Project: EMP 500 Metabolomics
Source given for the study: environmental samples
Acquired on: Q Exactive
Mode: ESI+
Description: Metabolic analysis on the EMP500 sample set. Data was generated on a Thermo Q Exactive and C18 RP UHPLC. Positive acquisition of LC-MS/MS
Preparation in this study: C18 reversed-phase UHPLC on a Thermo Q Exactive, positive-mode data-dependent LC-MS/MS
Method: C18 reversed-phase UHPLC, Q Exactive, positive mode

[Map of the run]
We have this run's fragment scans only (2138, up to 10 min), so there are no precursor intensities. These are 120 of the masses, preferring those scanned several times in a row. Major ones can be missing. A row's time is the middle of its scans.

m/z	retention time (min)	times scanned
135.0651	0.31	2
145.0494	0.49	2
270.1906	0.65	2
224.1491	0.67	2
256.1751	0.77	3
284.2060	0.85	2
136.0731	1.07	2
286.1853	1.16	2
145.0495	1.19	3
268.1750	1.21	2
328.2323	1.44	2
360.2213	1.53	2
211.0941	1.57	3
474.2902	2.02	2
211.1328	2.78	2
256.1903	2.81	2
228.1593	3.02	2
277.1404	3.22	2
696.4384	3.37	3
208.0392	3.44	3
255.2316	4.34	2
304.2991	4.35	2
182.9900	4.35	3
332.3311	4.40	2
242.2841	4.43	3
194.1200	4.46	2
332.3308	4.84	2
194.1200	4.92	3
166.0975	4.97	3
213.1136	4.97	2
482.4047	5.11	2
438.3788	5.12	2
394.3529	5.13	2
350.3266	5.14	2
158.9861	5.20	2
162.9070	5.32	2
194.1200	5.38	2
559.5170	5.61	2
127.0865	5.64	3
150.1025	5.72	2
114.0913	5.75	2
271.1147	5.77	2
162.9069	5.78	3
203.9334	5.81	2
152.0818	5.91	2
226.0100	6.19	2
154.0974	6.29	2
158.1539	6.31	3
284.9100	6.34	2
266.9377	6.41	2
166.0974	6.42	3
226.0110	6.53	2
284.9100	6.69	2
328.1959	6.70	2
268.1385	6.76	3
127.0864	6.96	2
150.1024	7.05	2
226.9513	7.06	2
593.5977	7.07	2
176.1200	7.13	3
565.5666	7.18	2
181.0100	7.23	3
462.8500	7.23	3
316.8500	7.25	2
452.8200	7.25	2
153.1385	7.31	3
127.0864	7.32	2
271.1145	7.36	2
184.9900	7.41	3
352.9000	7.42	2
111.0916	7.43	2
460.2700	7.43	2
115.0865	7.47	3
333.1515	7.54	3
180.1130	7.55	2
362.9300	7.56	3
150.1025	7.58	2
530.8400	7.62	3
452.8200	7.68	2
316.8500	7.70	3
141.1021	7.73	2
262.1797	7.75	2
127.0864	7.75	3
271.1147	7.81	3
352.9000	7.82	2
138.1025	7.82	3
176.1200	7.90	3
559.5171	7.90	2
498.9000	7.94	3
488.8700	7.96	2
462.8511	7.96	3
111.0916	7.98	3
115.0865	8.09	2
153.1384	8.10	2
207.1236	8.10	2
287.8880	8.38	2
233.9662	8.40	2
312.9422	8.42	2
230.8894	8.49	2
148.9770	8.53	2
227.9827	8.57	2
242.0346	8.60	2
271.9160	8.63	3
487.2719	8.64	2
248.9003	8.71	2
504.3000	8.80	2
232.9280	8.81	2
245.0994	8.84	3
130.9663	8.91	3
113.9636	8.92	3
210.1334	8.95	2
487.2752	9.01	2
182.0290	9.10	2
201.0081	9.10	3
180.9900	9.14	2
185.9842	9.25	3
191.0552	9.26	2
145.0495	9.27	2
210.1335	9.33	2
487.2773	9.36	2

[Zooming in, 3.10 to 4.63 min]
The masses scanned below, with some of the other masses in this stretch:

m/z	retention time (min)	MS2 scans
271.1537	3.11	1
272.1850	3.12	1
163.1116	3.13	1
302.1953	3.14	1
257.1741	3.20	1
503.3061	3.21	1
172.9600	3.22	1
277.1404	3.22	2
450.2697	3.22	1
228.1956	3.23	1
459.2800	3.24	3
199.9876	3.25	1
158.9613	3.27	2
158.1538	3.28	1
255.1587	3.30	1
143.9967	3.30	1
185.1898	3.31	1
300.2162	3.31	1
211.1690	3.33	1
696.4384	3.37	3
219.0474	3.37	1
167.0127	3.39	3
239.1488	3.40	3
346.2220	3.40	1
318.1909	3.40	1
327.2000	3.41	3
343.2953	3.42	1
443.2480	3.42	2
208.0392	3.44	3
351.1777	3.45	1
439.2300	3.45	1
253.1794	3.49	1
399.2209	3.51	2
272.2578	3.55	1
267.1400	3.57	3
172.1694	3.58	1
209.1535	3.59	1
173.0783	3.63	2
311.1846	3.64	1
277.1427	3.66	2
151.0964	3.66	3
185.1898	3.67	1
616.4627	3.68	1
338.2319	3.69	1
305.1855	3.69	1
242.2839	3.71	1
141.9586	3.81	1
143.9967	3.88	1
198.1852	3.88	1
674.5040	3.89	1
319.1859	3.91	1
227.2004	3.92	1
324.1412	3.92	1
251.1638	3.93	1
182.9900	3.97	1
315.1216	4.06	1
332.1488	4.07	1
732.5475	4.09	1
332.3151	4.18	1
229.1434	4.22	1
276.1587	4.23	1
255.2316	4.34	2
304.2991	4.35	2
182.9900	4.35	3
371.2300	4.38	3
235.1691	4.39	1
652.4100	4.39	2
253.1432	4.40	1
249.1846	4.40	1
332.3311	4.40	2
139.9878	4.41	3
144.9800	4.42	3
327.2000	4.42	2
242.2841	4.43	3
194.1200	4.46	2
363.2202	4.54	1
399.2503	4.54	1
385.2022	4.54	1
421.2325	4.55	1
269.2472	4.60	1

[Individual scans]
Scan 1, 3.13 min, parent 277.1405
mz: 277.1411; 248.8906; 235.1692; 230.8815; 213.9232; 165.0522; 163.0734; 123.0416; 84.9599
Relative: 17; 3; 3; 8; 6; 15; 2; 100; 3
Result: C14H22NaO4+; most likely C14H22O4 as [M+Na]+. No structure assigned.
Peaks:
  123.0416 C5H8NaO2+
  165.0522 C7H10NaO3+
  277.1411 C14H22NaO4+ (precursor)

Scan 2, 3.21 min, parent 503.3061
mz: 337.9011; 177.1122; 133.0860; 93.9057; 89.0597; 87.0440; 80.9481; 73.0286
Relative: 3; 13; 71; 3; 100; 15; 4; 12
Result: [M+H]+ of C22H46O12; best candidate, uncertain: undecaethylene glycol, OCCOCCOCCOCCOCCOCCOCCOCCOCCOCCOCCO. Likely class: Organooxygen compounds.
Peaks:
  73.0286 C3H5O2+
  87.0440 C4H7O2+
  89.0597 C4H9O2+
  177.1122 C8H17O4+
Chance of each structure for C22H46O12 [M+H]+:
  undecaethylene glycol, OCCOCCOCCOCCOCCOCCOCCOCCOCCOCCOCCO, p=0.58
  none of these, p=0.42

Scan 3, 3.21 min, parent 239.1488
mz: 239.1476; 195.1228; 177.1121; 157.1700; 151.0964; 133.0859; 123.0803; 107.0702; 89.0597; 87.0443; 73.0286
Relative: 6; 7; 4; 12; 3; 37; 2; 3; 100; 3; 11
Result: Likely pentaethylene glycol, OCCOCCOCCOCCOCCO (C10H22O6, [M+H]+). Likely class: Organooxygen compounds.
Peaks:
  73.0286 C3H5O2+
  89.0597 C4H9O2+ (*CCOCCO)
  195.1228 C8H19O5+ (C2H4O lost)
  239.1476 C10H23O6+ (precursor)
Chance of each structure for C10H22O6 [M+H]+:
  pentaethylene glycol, OCCOCCOCCOCCOCCO, p=0.87
  none of these, p=0.13

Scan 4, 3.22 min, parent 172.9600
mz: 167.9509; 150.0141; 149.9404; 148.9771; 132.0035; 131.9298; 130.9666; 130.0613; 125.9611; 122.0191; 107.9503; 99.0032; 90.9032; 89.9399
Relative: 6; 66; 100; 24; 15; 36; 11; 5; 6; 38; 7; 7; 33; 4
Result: Likely inorganic or metal-containing ion.

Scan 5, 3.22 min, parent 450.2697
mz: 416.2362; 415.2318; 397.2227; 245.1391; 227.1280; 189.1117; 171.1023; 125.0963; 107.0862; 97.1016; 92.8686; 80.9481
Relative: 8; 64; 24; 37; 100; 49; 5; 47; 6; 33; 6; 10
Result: Best ion formula, uncertain: C21H40NO9+.
Peaks:
  97.1016 C7H13+
  107.0862 C8H11+
  125.0963 C8H13O+
  171.1023 C9H15O3+
  189.1117 C9H17O4+
  227.1280 C12H19O4+
  245.1391 C12H21O5+
  397.2227 C21H33O7+ (2 H2O + NH3 lost)
  415.2318 C21H35O8+ (H2O + NH3 lost)

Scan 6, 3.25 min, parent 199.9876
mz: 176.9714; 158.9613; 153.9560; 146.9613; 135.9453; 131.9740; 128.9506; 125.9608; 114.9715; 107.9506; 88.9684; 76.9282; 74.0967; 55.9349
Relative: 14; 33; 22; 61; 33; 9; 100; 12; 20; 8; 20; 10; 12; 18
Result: Likely inorganic or metal-containing ion.

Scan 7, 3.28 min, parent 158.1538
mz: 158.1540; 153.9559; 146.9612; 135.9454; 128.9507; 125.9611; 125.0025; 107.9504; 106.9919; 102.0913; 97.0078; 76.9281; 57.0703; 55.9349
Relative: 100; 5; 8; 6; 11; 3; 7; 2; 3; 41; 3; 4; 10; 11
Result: C9H20NO+; most likely C9H19NO as [M+H]+. No structure assigned.
Peaks:
  57.0703 C4H9+
  102.0913 C5H12NO+ (C4H8 lost)
  158.1540 C9H20NO+ (precursor)
Chance of each structure for C9H19NO [M+H]+:
  3-methyl-N-(2-methylpropyl)butanamide, CC(C)CNC(=O)CC(C)C, p=0.06
  N-(2-methylpropyl)pentanamide, CCCCC(=O)NCC(C)C, p=0.06
  N,N-dibutylformamide, CCCCN(C=O)CCCC, p=0.05
  none of these, p=0.83

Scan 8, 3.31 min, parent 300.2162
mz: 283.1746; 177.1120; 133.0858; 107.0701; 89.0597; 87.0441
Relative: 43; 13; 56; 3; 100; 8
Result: C16H30NO4+; most likely C16H26O4 as [M+NH4]+. No structure assigned. This scan alone may not settle the call.
Peaks:
  87.0441 C4H7O2+

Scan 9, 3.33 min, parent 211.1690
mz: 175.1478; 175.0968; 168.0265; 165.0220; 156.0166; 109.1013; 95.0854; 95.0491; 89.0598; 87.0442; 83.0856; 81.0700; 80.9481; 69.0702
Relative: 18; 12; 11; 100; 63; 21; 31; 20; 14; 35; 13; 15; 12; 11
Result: Ion formula C13H23O2+; adduct and structure open. Some main peaks are unassigned, so the spectrum may be mixed.

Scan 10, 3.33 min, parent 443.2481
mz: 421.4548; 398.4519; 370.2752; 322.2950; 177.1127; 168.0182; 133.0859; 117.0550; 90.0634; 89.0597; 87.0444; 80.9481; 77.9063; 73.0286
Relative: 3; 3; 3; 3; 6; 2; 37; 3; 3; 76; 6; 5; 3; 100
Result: C19H39O11+; most likely C19H38O11 as [M+H]+. No structure assigned.
Peaks:
  73.0286 C3H5O2+
  87.0444 C4H7O2+
  89.0597 C4H9O2+
  177.1127 C8H17O4+
Chance of each structure for C19H38O11 [M+H]+:
  O=COCCOCCOCCOCCOCCOCCOCCOCCOCCO (in silico), p=0.17
  O=C(O)CCOCCOCCOCCOCCOCCOCCOCCOCCO, p=0.05
  none of these, p=0.78

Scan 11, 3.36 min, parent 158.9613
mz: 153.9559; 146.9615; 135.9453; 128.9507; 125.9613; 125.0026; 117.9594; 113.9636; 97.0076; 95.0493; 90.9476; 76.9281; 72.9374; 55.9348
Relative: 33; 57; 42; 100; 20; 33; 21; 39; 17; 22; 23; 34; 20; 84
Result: Likely salt cluster ion.

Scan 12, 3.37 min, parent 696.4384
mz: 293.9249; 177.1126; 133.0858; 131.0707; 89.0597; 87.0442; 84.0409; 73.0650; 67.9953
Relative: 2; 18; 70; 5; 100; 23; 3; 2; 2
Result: Likely HO-PEG15-OH, OCCOCCOCCOCCOCCOCCOCCOCCOCCOCCOCCOCCOCCOCCOCCO (C30H62O16, [M+NH4]+). Likely class: Organooxygen compounds.
Peaks:
  87.0442 C4H7O2+
  89.0597 C4H9O2+ (*CCOCCO)
  131.0707 C6H11O3+
  177.1126 C8H17O4+ (*CCOCCOCCOCCO)
Chance of each structure for C30H62O16 [M+NH4]+:
  HO-PEG15-OH, OCCOCCOCCOCCOCCOCCOCCOCCOCCOCCOCCOCCOCCOCCOCCO, p=0.89
  none of these, p=0.11

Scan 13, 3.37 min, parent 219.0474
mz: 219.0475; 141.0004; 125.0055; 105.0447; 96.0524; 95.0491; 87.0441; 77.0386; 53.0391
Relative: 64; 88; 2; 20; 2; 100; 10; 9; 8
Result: Likely Diphenylsulfone, O=S(=O)(c1ccccc1)c1ccccc1 (C12H10O2S, [M+H]+). Likely class: Benzene and substituted derivatives.
Peaks:
  53.0391 C4H5+
  77.0386 C6H5+ phenyl
  87.0441 C4H7O2+
  95.0491 C6H7O+
  141.0004 C6H5O2S+ (*S(=O)(=O)c1ccccc1)
  219.0475 C12H11O2S+ (precursor)
Chance of each structure for C12H10O2S [M+H]+:
  Diphenylsulfone, O=S(=O)(c1ccccc1)c1ccccc1, p=0.89
  none of these, p=0.11

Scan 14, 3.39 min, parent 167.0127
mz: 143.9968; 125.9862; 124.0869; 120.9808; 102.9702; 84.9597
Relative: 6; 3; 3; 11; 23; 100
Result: Likely inorganic or metal-containing ion.

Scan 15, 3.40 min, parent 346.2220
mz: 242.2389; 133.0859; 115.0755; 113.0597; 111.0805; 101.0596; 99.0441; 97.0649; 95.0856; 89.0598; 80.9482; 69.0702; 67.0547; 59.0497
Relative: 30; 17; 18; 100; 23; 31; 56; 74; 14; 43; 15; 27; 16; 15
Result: C17H32NO6+; most likely C17H28O6 as [M+NH4]+. No structure assigned.
Peaks:
  59.0497 C3H7O+
  67.0547 C5H7+
  69.0702 C5H9+
  89.0598 C4H9O2+
  95.0856 C7H11+
  97.0649 C6H9O+
  99.0441 C5H7O2+
  101.0596 C5H9O2+
  111.0805 C7H11O+
  113.0597 C6H9O2+
  115.0755 C6H11O2+
Chance of each structure for C17H28O6 [M+NH4]+:
  C=CCOCC(COCC=C)(COCC1CO1)COCC1CO1, p=0.10
  none of these, p=0.90

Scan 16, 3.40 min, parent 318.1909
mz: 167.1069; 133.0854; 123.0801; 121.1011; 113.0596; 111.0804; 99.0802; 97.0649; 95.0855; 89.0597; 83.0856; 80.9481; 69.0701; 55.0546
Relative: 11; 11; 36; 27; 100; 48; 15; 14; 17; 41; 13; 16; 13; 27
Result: C15H28NO6+; most likely C15H24O6 as [M+NH4]+. No structure assigned.
Peaks:
  55.0546 C4H7+
  69.0701 C5H9+
  83.0856 C6H11+
  89.0597 C4H9O2+
  95.0855 C7H11+
  97.0649 C6H9O+
  99.0802 C6H11O+
  111.0804 C7H11O+
  113.0596 C6H9O2+
  121.1011 C9H13+
  123.0801 C8H11O+
  167.1069 C10H15O2+

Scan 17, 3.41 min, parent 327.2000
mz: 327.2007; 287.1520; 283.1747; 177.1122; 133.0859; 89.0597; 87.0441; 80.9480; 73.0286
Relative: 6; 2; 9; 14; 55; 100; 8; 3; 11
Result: Likely heptaethylene glycol, OCCOCCOCCOCCOCCOCCOCCO (C14H30O8, [M+H]+). Likely class: Organooxygen compounds.
Peaks:
  73.0286 C3H5O2+
  87.0441 C4H7O2+
  89.0597 C4H9O2+ (*CCOCCO)
  177.1122 C8H17O4+ (*CCOCCOCCOCCO)
  283.1747 C12H27O7+ (C2H4O lost)
  327.2007 C14H31O8+ (precursor)
Chance of each structure for C14H30O8 [M+H]+:
  heptaethylene glycol, OCCOCCOCCOCCOCCOCCOCCO, p=0.74
  none of these, p=0.26

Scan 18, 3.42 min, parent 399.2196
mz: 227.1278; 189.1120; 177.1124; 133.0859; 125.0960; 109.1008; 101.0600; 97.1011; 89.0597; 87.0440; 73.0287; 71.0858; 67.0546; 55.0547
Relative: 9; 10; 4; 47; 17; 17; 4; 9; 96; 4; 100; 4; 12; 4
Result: Best ion formula, uncertain: C17H35O10+. This scan alone may not settle the call.
Peaks:
  55.0547 C4H7+
  67.0546 C5H7+
  71.0858 C5H11+
  73.0287 C3H5O2+
  89.0597 C4H9O2+
  97.1011 C7H13+
  101.0600 C5H9O2+
  109.1008 C8H13+
  125.0960 C8H13O+
  177.1124 C8H17O4+
  189.1120 C9H17O4+
Chance of each structure for C17H34O10 [M+H]+:
  O=COCCOCCOCCOCCOCCOCCOCCOCCO (in silico), p=0.10
  O=C(O)CCOCCOCCOCCOCCOCCOCCOCCO, p=0.09
  none of these, p=0.81

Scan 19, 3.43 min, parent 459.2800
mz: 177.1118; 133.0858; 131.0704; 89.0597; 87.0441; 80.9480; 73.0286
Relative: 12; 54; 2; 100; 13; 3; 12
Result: [M+H]+ of C20H42O11; best candidate, uncertain: decaethylene glycol, OCCOCCOCCOCCOCCOCCOCCOCCOCCOCCO. Likely class: Organooxygen compounds.
Peaks:
  73.0286 C3H5O2+
  87.0441 C4H7O2+
  89.0597 C4H9O2+
  177.1118 C8H17O4+
Chance of each structure for C20H42O11 [M+H]+:
  decaethylene glycol, OCCOCCOCCOCCOCCOCCOCCOCCOCCOCCO, p=0.66
  none of these, p=0.34

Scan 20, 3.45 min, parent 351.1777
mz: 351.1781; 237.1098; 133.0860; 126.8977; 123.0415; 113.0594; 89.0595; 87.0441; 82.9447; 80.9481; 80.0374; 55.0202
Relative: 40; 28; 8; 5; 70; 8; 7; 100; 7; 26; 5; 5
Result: Comes out with scan 15, and together they fit one molecule, C17H28O6, as [M+NH4]+ there and [M+Na]+ here. So this ion is probably C17H28NaO6+.
Peaks:
  87.0441 C4H7O2+
  89.0595 C4H9O2+
  113.0594 C6H9O2+
  123.0415 C5H8NaO2+
  237.1098 C11H18NaO4+
  351.1781 C17H28NaO6+ (precursor)

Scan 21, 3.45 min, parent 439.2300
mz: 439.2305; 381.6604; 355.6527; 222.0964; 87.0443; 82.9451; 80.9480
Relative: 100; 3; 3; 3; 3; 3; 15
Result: Ion formula C21H36NaO8+; adduct and structure open. This scan alone may not settle the call.

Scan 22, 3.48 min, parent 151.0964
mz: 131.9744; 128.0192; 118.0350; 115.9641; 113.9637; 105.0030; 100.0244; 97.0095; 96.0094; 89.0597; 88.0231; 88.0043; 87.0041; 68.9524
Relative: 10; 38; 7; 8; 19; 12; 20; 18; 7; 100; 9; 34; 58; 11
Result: Likely Triethylene glycol, OCCOCCOCCO (C6H14O4, [M+H]+). Some main peaks are unassigned, so the spectrum may be mixed.

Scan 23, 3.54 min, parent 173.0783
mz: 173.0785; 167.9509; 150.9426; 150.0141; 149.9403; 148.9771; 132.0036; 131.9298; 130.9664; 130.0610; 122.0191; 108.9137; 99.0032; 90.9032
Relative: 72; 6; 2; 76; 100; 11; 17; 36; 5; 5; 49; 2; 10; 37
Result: Best ion formula, uncertain: C6H14NaO4+. This scan alone may not settle the call. Some main peaks are unassigned, so the spectrum may be mixed.

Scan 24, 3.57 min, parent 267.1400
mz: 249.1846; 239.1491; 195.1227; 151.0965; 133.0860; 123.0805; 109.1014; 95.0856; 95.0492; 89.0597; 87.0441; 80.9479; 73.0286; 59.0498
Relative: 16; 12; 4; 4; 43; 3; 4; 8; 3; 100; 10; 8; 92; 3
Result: Small ions: 95.0856 C7H11+, 89.0597 C4H9O2+, 87.0441 C4H7O2+, 73.0286 C3H5O2+. Commonly read as 89.0597 (polyethylene glycol unit), though other structures fit.

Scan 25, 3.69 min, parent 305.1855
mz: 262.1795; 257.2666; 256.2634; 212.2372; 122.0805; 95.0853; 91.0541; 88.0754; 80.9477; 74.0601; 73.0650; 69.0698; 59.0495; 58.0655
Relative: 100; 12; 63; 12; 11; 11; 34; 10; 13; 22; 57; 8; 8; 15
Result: Precursor loses HNCO to 262.1795. Small ions: 122.0805 C4H12NO3+, 95.0853 C7H11+, 91.0541 C7H7+, 88.0754 C4H10NO+, 74.0601 C3H8NO+, 73.0650 C4H9O+, 69.0698 C5H9+, 59.0495 C3H7O+, 58.0655 C3H8N+. Commonly read as 91.0541 (benzyl or tropylium), though other structures fit.

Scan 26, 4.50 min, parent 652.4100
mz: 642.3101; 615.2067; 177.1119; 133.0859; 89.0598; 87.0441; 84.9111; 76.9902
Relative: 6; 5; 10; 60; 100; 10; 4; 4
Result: Likely HO-PEG14-OH, OCCOCCOCCOCCOCCOCCOCCOCCOCCOCCOCCOCCOCCOCCO (C28H58O15, [M+NH4]+).
Peaks:
  87.0441 C4H7O2+
  89.0598 C4H9O2+ (*CCOCCO)
  177.1119 C8H17O4+ (*CCOCCOCCOCCO)
Chance of each structure for C28H58O15 [M+NH4]+:
  HO-PEG14-OH, OCCOCCOCCOCCOCCOCCOCCOCCOCCOCCOCCOCCOCCOCCO, p=0.85
  none of these, p=0.15

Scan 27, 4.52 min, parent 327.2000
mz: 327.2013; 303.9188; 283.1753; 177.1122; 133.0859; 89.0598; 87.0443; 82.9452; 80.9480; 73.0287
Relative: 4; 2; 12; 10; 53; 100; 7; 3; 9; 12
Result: Likely heptaethylene glycol, OCCOCCOCCOCCOCCOCCOCCO (C14H30O8, [M+H]+).
Peaks:
  73.0287 C3H5O2+
  87.0443 C4H7O2+
  89.0598 C4H9O2+ (*CCOCCO)
  177.1122 C8H17O4+ (*CCOCCOCCOCCO)
  283.1753 C12H27O7+ (C2H4O lost)
  327.2013 C14H31O8+ (precursor)
Chance of each structure for C14H30O8 [M+H]+:
  heptaethylene glycol, OCCOCCOCCOCCOCCOCCOCCO, p=0.74
  none of these, p=0.26

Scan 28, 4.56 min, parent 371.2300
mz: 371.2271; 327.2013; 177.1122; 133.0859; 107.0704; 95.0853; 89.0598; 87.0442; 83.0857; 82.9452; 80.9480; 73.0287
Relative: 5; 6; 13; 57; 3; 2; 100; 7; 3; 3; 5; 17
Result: Likely Octaethylene glycol, OCCOCCOCCOCCOCCOCCOCCOCCO or a close isomer (C16H34O9, [M+H]+).
Peaks:
  73.0287 C3H5O2+
  87.0442 C4H7O2+
  89.0598 C4H9O2+
  177.1122 C8H17O4+
  327.2013 C14H31O8+ (C2H4O lost)
  371.2271 C16H35O9+ (precursor)
Chance of each structure for C16H34O9 [M+H]+:
  Octaethylene glycol, OCCOCCOCCOCCOCCOCCOCCOCCO, p=0.46
  none of these, p=0.54

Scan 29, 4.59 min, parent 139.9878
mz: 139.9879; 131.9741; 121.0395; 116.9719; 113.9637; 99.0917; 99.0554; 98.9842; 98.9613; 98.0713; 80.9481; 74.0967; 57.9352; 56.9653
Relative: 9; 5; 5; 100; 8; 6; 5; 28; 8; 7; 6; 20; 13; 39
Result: Likely inorganic or metal-containing ion.

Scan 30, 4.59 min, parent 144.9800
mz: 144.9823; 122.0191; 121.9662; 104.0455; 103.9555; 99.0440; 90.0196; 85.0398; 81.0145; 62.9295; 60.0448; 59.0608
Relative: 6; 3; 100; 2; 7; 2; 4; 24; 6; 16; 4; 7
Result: Unknown.

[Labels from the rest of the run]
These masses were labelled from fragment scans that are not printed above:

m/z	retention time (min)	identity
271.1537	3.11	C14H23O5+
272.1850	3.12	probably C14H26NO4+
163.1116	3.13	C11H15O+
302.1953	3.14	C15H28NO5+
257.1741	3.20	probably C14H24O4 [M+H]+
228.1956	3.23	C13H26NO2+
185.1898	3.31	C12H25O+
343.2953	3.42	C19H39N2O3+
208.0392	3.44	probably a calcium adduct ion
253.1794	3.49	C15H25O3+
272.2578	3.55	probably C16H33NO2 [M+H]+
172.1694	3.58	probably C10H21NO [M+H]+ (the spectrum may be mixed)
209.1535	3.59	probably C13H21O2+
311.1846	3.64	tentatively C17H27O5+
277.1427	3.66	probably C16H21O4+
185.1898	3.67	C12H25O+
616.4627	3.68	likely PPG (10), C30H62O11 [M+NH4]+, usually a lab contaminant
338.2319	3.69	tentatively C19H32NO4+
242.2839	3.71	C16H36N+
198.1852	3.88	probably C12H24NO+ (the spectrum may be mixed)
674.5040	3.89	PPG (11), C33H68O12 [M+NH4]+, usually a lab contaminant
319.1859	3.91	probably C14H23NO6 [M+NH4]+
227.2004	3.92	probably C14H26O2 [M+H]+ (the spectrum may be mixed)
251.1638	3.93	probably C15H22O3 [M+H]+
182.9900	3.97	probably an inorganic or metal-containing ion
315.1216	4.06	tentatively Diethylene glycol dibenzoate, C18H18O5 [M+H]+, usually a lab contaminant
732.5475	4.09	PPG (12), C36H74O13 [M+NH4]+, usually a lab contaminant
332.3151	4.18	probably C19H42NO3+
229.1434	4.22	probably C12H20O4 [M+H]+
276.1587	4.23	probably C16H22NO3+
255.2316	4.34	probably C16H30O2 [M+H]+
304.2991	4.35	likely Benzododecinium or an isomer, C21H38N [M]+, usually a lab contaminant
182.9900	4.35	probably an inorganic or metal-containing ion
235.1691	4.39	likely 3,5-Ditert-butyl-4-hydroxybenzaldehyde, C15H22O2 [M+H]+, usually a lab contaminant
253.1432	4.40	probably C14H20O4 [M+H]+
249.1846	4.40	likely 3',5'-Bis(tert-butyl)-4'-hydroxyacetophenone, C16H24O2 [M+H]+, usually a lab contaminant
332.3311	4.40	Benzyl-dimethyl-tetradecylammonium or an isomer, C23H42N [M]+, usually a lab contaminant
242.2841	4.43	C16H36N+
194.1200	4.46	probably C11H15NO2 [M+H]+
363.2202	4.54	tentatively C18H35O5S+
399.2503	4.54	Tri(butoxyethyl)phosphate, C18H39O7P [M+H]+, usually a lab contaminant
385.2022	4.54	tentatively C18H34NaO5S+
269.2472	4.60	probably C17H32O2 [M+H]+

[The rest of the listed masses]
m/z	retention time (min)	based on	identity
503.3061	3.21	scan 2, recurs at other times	tentatively undecaethylene glycol, C22H46O12 [M+H]+, usually a lab contaminant (perhaps background, or a peak's tail)
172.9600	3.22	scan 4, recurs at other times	probably an inorganic or metal-containing ion (perhaps background, or a peak's tail)
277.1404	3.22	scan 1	probably C14H22O4 [M+Na]+
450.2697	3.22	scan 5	tentatively C21H40NO9+
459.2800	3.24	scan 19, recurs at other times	tentatively decaethylene glycol, C20H42O11 [M+H]+, usually a lab contaminant (perhaps background, or a peak's tail)
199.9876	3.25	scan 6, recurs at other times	probably an inorganic or metal-containing ion (perhaps background, or a peak's tail)
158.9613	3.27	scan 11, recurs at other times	probably a salt cluster ion (perhaps background, or a peak's tail)
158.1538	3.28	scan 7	probably C9H19NO [M+H]+
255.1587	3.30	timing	probably [M+H]+ of the molecule that gives 277.1404 (C14H22O4)
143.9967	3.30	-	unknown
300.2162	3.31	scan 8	probably C16H26O4 [M+NH4]+
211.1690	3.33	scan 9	probably C13H23O2+ (the spectrum may be mixed)
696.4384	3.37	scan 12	likely HO-PEG15-OH, C30H62O16 [M+NH4]+, usually a lab contaminant
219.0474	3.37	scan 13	likely Diphenylsulfone, C12H10O2S [M+H]+, usually a lab contaminant
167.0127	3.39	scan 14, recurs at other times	probably an inorganic or metal-containing ion (perhaps background, or a peak's tail)
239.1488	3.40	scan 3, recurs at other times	likely pentaethylene glycol, C10H22O6 [M+H]+, usually a lab contaminant (perhaps background, or a peak's tail)
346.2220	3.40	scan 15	probably C17H28O6 [M+NH4]+
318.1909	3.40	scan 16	probably C15H24O6 [M+NH4]+
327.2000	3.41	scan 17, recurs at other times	likely heptaethylene glycol, C14H30O8 [M+H]+, usually a lab contaminant (perhaps background, or a peak's tail)
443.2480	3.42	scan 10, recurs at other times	probably C19H38O11 [M+H]+ (perhaps background, or a peak's tail)
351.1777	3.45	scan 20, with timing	probably [M+Na]+ of the molecule that gives 346.2220 (C17H28O6)
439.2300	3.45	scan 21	probably C21H36NaO8+
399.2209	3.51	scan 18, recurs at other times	tentatively C17H35O10+ (perhaps background, or a peak's tail)
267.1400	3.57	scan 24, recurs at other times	unknown (perhaps background, or a peak's tail)
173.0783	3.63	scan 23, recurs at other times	tentatively C6H14NaO4+ (the spectrum may be mixed) (perhaps background, or a peak's tail)
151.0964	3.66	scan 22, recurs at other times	likely Triethylene glycol, C6H14O4 [M+H]+ (the spectrum may be mixed), usually a lab contaminant (perhaps background, or a peak's tail)
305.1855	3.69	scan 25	unknown
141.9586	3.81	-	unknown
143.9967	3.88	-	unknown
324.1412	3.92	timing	probably [M+Na]+ of the molecule that gives 319.1859 (C14H23NO6)
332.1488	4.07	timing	probably [M+NH4]+ of the molecule that gives 315.1216 (tentatively Diethylene glycol dibenzoate), usually a lab contaminant
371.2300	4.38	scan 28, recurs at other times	likely Octaethylene glycol or an isomer, C16H34O9 [M+H]+, usually a lab contaminant (perhaps background, or a peak's tail)
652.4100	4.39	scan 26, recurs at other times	likely HO-PEG14-OH, C28H58O15 [M+NH4]+, usually a lab contaminant (perhaps background, or a peak's tail)
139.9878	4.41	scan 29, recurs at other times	probably an inorganic or metal-containing ion (perhaps background, or a peak's tail)
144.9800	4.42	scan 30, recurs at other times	unknown (perhaps background, or a peak's tail)
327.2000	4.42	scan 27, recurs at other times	likely heptaethylene glycol, C14H30O8 [M+H]+, usually a lab contaminant (perhaps background, or a peak's tail)
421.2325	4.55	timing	probably [M+Na]+ of the molecule that gives 399.2503 (Tri(butoxyethyl)phosphate), usually a lab contaminant

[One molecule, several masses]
- At 3.22 min, 2 masses probably come from one molecule, C14H22O4: 277.1404 [M+Na]+ and 255.1587 [M+H]+.
- At 3.40 min, 2 masses probably come from one molecule, C17H28O6: 346.2220 [M+NH4]+ and 351.1777 [M+Na]+.
- At 3.91 min, 2 masses probably come from one molecule, C14H23NO6: 319.1859 [M+NH4]+ and 324.1412 [M+Na]+.
- At 4.06 min, 2 masses probably come from one molecule, tentatively Diethylene glycol dibenzoate (C18H18O5), usually a lab contaminant: 315.1216 [M+H]+ and 332.1488 [M+NH4]+.
- At 4.54 min, 2 masses probably come from one molecule, Tri(butoxyethyl)phosphate (C18H39O7P), usually a lab contaminant: 399.2503 [M+H]+ and 421.2325 [M+Na]+.